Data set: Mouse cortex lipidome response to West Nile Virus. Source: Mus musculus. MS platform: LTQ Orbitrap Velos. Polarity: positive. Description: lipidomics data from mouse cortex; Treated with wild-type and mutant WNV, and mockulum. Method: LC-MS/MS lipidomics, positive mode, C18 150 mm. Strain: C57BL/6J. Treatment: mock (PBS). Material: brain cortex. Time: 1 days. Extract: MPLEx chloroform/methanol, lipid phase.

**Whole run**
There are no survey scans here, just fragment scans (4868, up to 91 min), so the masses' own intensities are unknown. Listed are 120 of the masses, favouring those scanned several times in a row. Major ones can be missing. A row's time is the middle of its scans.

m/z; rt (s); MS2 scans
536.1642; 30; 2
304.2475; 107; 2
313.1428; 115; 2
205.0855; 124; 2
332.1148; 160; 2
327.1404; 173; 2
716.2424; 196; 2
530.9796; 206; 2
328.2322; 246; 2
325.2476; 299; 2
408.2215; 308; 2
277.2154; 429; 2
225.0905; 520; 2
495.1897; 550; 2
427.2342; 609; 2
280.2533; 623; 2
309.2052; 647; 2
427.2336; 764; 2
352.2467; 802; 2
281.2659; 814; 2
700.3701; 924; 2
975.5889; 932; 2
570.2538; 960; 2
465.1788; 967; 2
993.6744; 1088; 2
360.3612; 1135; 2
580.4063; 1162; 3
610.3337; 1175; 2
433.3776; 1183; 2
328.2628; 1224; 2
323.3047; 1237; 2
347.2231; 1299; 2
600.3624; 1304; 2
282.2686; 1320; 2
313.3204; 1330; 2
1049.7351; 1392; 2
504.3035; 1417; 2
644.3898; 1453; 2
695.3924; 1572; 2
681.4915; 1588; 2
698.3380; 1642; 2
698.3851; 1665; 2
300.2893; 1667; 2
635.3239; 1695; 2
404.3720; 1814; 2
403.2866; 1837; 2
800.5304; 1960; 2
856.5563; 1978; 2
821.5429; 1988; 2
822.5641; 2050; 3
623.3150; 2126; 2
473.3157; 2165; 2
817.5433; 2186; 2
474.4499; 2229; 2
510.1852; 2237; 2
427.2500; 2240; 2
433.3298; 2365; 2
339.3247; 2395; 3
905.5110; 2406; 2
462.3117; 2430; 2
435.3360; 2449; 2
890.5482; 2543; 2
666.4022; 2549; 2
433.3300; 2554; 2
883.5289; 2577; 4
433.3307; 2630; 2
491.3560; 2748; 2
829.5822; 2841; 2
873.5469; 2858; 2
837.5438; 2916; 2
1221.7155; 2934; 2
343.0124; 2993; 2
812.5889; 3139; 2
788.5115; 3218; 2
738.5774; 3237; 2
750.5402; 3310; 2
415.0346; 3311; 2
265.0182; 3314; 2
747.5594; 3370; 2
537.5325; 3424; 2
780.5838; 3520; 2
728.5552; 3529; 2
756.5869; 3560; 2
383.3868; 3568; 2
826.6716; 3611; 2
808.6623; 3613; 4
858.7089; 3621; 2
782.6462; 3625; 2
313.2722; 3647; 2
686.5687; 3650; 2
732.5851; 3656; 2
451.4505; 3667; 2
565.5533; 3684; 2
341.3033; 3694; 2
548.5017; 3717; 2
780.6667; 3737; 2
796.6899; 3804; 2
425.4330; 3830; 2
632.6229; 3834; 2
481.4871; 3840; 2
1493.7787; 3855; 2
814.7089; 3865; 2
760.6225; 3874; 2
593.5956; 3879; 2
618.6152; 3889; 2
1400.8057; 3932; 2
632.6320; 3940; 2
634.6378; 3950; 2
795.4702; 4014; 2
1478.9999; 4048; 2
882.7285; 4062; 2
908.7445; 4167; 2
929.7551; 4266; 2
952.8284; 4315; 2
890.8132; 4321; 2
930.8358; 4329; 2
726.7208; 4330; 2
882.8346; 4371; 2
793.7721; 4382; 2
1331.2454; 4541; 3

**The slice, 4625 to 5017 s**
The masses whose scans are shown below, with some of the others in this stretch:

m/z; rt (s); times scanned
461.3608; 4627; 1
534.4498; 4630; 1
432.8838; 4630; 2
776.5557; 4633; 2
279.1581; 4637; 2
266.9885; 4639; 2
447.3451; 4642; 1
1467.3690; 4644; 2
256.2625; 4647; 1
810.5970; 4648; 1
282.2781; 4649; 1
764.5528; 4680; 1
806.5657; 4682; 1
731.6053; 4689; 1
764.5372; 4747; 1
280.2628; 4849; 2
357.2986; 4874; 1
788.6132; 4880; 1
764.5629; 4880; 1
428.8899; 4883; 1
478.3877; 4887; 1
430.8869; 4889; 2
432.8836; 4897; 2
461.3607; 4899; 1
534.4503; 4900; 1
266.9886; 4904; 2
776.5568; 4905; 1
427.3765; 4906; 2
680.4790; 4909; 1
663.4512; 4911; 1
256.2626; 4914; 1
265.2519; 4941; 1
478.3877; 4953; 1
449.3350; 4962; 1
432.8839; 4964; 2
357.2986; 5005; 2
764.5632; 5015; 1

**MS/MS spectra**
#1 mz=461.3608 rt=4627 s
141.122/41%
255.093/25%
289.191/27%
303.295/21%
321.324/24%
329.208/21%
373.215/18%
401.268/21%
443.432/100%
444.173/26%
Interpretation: Ion formula probably C29H49O4+. This scan alone may not settle the call. Some main peaks are unassigned, so the spectrum may be mixed.

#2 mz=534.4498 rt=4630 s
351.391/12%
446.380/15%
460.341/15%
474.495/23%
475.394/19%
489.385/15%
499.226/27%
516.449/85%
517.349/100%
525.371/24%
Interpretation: Ion formula probably C33H60NO4+. Some main peaks are unassigned, so the spectrum may be mixed.

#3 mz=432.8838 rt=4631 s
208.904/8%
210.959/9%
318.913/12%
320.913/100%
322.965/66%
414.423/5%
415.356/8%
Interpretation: Likely inorganic or metal-containing ion.

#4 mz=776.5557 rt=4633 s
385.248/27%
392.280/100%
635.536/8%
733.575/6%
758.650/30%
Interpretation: A weak lead: PE O-40:7, C45H78NO7P, [M+H]+.
Peak formulas, by exact mass: 392.280 C23H38NO4+; 385.248 C21H38O4P+

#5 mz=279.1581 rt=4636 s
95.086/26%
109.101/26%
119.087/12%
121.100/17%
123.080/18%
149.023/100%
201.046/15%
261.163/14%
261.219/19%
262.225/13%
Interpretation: Ion C16H23O4+, likely [M+H]+ of C16H22O4; structure open. Class: Benzene and substituted derivatives.
Peak formulas, by exact mass: 149.023 C8H5O3+; 123.080 C8H11O+; 121.100 C9H13+; 109.101 C8H13+; 95.086 C7H11+

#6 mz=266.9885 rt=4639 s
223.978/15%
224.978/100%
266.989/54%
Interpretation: Likely inorganic or metal-containing ion.

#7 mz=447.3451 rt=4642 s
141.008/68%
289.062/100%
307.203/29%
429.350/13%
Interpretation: Ion formula probably C28H47O4+. This scan alone may not settle the call. Some main peaks are unassigned, so the spectrum may be mixed.

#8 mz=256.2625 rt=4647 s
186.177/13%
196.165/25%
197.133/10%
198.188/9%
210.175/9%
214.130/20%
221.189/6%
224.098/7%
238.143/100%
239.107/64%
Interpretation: Ion formula probably C16H34NO+. Some main peaks are unassigned, so the spectrum may be mixed.

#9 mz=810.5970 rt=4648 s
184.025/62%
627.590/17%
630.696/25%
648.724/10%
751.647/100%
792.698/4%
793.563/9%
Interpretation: Ion formula probably C46H85NO8P+. Some main peaks are unassigned, so the spectrum may be mixed.

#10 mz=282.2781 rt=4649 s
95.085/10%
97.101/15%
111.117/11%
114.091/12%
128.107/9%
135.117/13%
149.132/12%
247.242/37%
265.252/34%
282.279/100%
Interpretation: A weak lead: FA 18:1 amide, C18H35NO, [M+H]+.
Peak formulas, by exact mass: 282.279 precursor; 265.252 C18H33O+ (loss of NH3); 247.242 C18H31+ (loss of H2O + NH3); 149.132 C11H17+; 135.117 C10H15+; 128.107 C7H14NO+; 114.091 C6H12NO+; 111.117 C8H15+; 97.101 C7H13+; 95.085 C7H11+

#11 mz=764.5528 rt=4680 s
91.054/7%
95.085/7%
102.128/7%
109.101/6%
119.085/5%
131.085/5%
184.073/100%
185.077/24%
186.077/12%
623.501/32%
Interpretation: [M+H]+ of PC O-36:6, C44H78NO7P (rule-based lipid annotation).
Peak formulas, by exact mass: 184.073 C5H15NO4P+; 131.085 C10H11+; 119.085 C9H11+; 109.101 C8H13+; 102.128 C6H16N+; 95.085 C7H11+; 91.054 C7H7+

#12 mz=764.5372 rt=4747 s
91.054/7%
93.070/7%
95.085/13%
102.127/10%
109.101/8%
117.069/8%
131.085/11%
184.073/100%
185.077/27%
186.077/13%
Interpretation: Ion formula probably C40H79NO10P+. The call may need more than this one scan.
Peak formulas, by exact mass: 184.073 C5H15NO4P+; 131.085 C10H11+; 117.069 C9H9+; 109.101 C8H13+; 95.085 C7H11+; 93.070 C7H9+; 91.054 C7H7+

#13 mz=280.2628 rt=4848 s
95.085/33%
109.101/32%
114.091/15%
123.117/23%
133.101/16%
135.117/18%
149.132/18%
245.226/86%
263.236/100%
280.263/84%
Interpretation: Ion C18H34NO+, likely [M+H]+ of C18H33NO; structure open.
Peak formulas, by exact mass: 280.263 precursor; 263.236 C18H31O+ (loss of NH3); 245.226 C18H29+ (loss of H2O + NH3); 149.132 C11H17+; 135.117 C10H15+; 133.101 C10H13+; 123.117 C9H15+; 114.091 C6H12NO+; 109.101 C8H13+; 95.085 C7H11+

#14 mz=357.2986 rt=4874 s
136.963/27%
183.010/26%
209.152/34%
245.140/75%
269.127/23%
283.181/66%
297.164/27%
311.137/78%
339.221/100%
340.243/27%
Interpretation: Ion formula probably C21H41O4+. This scan alone may not settle the call. Some main peaks are unassigned, so the spectrum may be mixed.

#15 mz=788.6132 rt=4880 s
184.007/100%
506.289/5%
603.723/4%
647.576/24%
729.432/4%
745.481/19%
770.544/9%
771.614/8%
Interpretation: A weak lead: PC 36:1, C44H86NO8P, [M+H]+.
Peak formulas, by exact mass: 506.289 C24H45NO8P+

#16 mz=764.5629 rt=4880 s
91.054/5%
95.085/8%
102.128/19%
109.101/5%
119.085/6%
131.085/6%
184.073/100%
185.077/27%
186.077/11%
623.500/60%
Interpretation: Fragments with one fitting formula: 131.085 C10H11+, 119.085 C9H11+, 102.128 C6H16N+, 95.085 C7H11+, 91.054 C7H7+. No formula scored well. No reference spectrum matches.

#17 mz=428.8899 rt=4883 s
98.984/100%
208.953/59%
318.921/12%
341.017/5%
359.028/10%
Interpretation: Likely Tris(1,3-dichloro-2-propyl) phosphate, O=P(OC(CCl)CCl)(OC(CCl)CCl)OC(CCl)CCl or a close isomer (C9H15Cl6O4P, [M+H]+). Class: Organic phosphoric acids and derivatives.
Candidates for C9H15Cl6O4P [M+H]+, with the chance of each: Tris(1,3-dichloro-2-propyl) phosphate, O=P(OC(CCl)CCl)(OC(CCl)CCl)OC(CCl)CCl, p=0.49; none of these, p=0.51
Peak formulas, by exact mass: 208.953 C3H8Cl2O4P+

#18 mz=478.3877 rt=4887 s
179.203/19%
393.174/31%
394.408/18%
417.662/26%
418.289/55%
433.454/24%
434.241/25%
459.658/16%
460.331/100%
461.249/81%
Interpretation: Ion formula probably C29H52NO4+. This scan alone may not settle the call.

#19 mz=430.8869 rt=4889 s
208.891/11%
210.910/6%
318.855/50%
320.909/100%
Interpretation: Formula candidates: C8H9BrNaO12S+ 0.71. Top candidate: [M+Na]+ of C8H9BrO12S. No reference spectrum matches.

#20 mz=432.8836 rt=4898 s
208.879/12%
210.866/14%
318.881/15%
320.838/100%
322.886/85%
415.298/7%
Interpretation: Likely inorganic or metal-containing ion.

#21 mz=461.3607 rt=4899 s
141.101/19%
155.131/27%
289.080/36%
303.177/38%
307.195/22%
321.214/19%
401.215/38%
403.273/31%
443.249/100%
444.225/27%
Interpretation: Ion formula probably C29H49O4+. This ion alone may not settle the call. Some main peaks are unassigned, so the spectrum may be mixed.

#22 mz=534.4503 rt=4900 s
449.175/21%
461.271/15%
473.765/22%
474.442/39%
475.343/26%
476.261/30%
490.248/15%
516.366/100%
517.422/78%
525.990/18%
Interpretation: Ion formula probably C33H60NO4+.

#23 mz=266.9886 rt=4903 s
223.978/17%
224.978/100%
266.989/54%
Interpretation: Likely inorganic or metal-containing ion.

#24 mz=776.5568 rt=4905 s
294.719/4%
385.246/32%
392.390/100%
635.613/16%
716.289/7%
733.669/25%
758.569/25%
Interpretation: A weak lead: PE 40:5, C45H80NO8P, [M+H-H2O]+.
Peak formulas, by exact mass: 392.390 C26H50NO+

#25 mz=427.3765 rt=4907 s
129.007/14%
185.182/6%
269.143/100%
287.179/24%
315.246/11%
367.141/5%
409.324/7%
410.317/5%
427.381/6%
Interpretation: The ion is C26H51O4+. This scan alone may not settle the call. Some main peaks are unassigned, so the spectrum may be mixed.

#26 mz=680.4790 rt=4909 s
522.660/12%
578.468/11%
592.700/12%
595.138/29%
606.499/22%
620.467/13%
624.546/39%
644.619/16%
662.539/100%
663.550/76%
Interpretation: Ion formula probably C42H67NO4P+. This ion alone may not settle the call. Some main peaks are unassigned, so the spectrum may be mixed.

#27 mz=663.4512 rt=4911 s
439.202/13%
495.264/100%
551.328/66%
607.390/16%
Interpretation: [M+H]+ of C42H63O4P, probably Tris(2,4-di-tert-butylphenyl)phosphate, CC(C)(C)c1ccc(OP(=O)(Oc2ccc(C(C)(C)C)cc2C(C)(C)C)Oc2ccc(C(C)(C)C)cc2C(C)(C)C)c(C(C)(C)C)c1. Class: Organic phosphoric acids and derivatives.
Candidates for C42H63O4P [M+H]+, with the chance of each: Tris(2,4-di-tert-butylphenyl)phosphate, CC(C)(C)c1ccc(OP(=O)(Oc2ccc(C(C)(C)C)cc2C(C)(C)C)Oc2ccc(C(C)(C)C)cc2C(C)(C)C)c(C(C)(C)C)c1, p=0.80; tris(3,5-ditert-butylphenyl) phosphate, CC(C)(C)c1cc(OP(=O)(Oc2cc(C(C)(C)C)cc(C(C)(C)C)c2)Oc2cc(C(C)(C)C)cc(C(C)(C)C)c2)cc(C(C)(C)C)c1, p=0.04; none of these, p=0.16
Peak formulas, by exact mass: 607.390 C38H56O4P+ (loss of C4H8); 551.328 C34H48O4P+; 495.264 C30H40O4P+; 439.202 C26H32O4P+

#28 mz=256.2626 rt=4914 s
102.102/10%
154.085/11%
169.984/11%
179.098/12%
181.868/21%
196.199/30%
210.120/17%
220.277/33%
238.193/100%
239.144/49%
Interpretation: Ion formula probably C16H34NO+.

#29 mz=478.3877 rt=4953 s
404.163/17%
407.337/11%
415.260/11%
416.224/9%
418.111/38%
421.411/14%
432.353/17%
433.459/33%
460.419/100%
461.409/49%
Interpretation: Ion formula probably C29H52NO4+. This scan alone may not settle the call.

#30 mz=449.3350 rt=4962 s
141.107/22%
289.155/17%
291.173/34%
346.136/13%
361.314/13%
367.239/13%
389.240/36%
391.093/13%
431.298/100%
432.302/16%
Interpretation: The ion is C26H45N2O4+. This scan alone may not settle the call.

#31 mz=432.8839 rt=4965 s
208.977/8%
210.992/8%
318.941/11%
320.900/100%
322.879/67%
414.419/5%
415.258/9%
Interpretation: Likely inorganic or metal-containing ion. This scan alone may not settle the call.

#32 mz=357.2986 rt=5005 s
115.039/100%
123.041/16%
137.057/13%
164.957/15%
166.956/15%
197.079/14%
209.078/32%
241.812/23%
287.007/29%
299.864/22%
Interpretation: Ion C21H41O4+, likely [M+H]+ of C21H40O4; structure open.

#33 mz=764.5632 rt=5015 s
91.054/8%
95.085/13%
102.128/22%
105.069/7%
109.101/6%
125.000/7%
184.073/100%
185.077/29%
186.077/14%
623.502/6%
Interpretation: Fragments with one fitting formula: 109.101 C8H13+, 105.069 C8H9+, 102.128 C6H16N+, 95.085 C7H11+, 91.054 C7H7+. No formula scored well. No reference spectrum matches.

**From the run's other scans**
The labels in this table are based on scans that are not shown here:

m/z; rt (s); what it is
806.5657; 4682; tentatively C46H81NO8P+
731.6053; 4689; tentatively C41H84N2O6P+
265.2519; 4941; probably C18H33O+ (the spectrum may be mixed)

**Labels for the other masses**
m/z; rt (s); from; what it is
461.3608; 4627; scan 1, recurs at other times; tentatively C29H49O4+ (the spectrum may be mixed) (perhaps background, or a peak's tail)
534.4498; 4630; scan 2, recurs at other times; tentatively C33H60NO4+ (the spectrum may be mixed) (perhaps background, or a peak's tail)
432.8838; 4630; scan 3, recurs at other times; probably an inorganic or metal-containing ion (perhaps background, or a peak's tail)
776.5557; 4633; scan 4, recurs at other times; tentatively PE O-40:7, C45H78NO7P [M+H]+ (perhaps background, or a peak's tail)
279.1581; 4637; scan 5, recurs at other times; probably C16H22O4 [M+H]+ (perhaps background, or a peak's tail)
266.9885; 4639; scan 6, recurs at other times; probably an inorganic or metal-containing ion (perhaps background, or a peak's tail)
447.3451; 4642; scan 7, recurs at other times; tentatively C28H47O4+ (the spectrum may be mixed) (perhaps background, or a peak's tail)
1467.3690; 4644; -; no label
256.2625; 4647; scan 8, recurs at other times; tentatively C16H34NO+ (the spectrum may be mixed) (perhaps background, or a peak's tail)
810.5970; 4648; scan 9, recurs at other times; tentatively C46H85NO8P+ (the spectrum may be mixed) (perhaps background, or a peak's tail)
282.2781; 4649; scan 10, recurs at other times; tentatively FA 18:1 amide, C18H35NO [M+H]+, usually a lab contaminant (perhaps background, or a peak's tail)
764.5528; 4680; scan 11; PC O-36:6, C44H78NO7P [M+H]+
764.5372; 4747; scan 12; tentatively C40H79NO10P+
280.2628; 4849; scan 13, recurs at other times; probably C18H33NO [M+H]+ (perhaps background, or a peak's tail)
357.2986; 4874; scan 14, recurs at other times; tentatively C21H41O4+ (the spectrum may be mixed) (perhaps background, or a peak's tail)
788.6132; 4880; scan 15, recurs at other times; tentatively PC 36:1, C44H86NO8P [M+H]+ (perhaps background, or a peak's tail)
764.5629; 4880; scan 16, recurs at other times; no label (perhaps background, or a peak's tail)
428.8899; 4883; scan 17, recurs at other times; likely Tris(1,3-dichloro-2-propyl) phosphate or an isomer, C9H15Cl6O4P [M+H]+, usually a lab contaminant (perhaps background, or a peak's tail)
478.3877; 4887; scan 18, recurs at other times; tentatively C29H52NO4+ (perhaps background, or a peak's tail)
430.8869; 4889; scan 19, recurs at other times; no label (perhaps background, or a peak's tail)
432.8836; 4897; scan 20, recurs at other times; probably an inorganic or metal-containing ion (perhaps background, or a peak's tail)
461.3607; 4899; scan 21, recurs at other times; tentatively C29H49O4+ (the spectrum may be mixed) (perhaps background, or a peak's tail)
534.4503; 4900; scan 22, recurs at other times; tentatively C33H60NO4+ (perhaps background, or a peak's tail)
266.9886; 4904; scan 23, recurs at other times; probably an inorganic or metal-containing ion (perhaps background, or a peak's tail)
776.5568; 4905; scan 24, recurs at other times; tentatively PE 40:5, C45H80NO8P [M+H-H2O]+ (perhaps background, or a peak's tail)
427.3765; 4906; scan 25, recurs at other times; probably C26H51O4+ (the spectrum may be mixed) (perhaps background, or a peak's tail)
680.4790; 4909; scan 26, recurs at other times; tentatively C42H67NO4P+ (the spectrum may be mixed) (perhaps background, or a peak's tail)
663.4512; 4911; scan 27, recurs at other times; likely Tris(2,4-di-tert-butylphenyl)phosphate, C42H63O4P [M+H]+, usually a lab contaminant (perhaps background, or a peak's tail)
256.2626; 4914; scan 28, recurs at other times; tentatively C16H34NO+ (perhaps background, or a peak's tail)
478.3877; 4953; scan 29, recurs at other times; tentatively C29H52NO4+ (perhaps background, or a peak's tail)
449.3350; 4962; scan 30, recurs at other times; probably C26H45N2O4+ (perhaps background, or a peak's tail)
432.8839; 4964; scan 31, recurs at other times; probably an inorganic or metal-containing ion (perhaps background, or a peak's tail)
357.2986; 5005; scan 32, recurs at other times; probably C21H40O4 [M+H]+ (perhaps background, or a peak's tail)
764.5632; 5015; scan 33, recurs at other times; no label (perhaps background, or a peak's tail)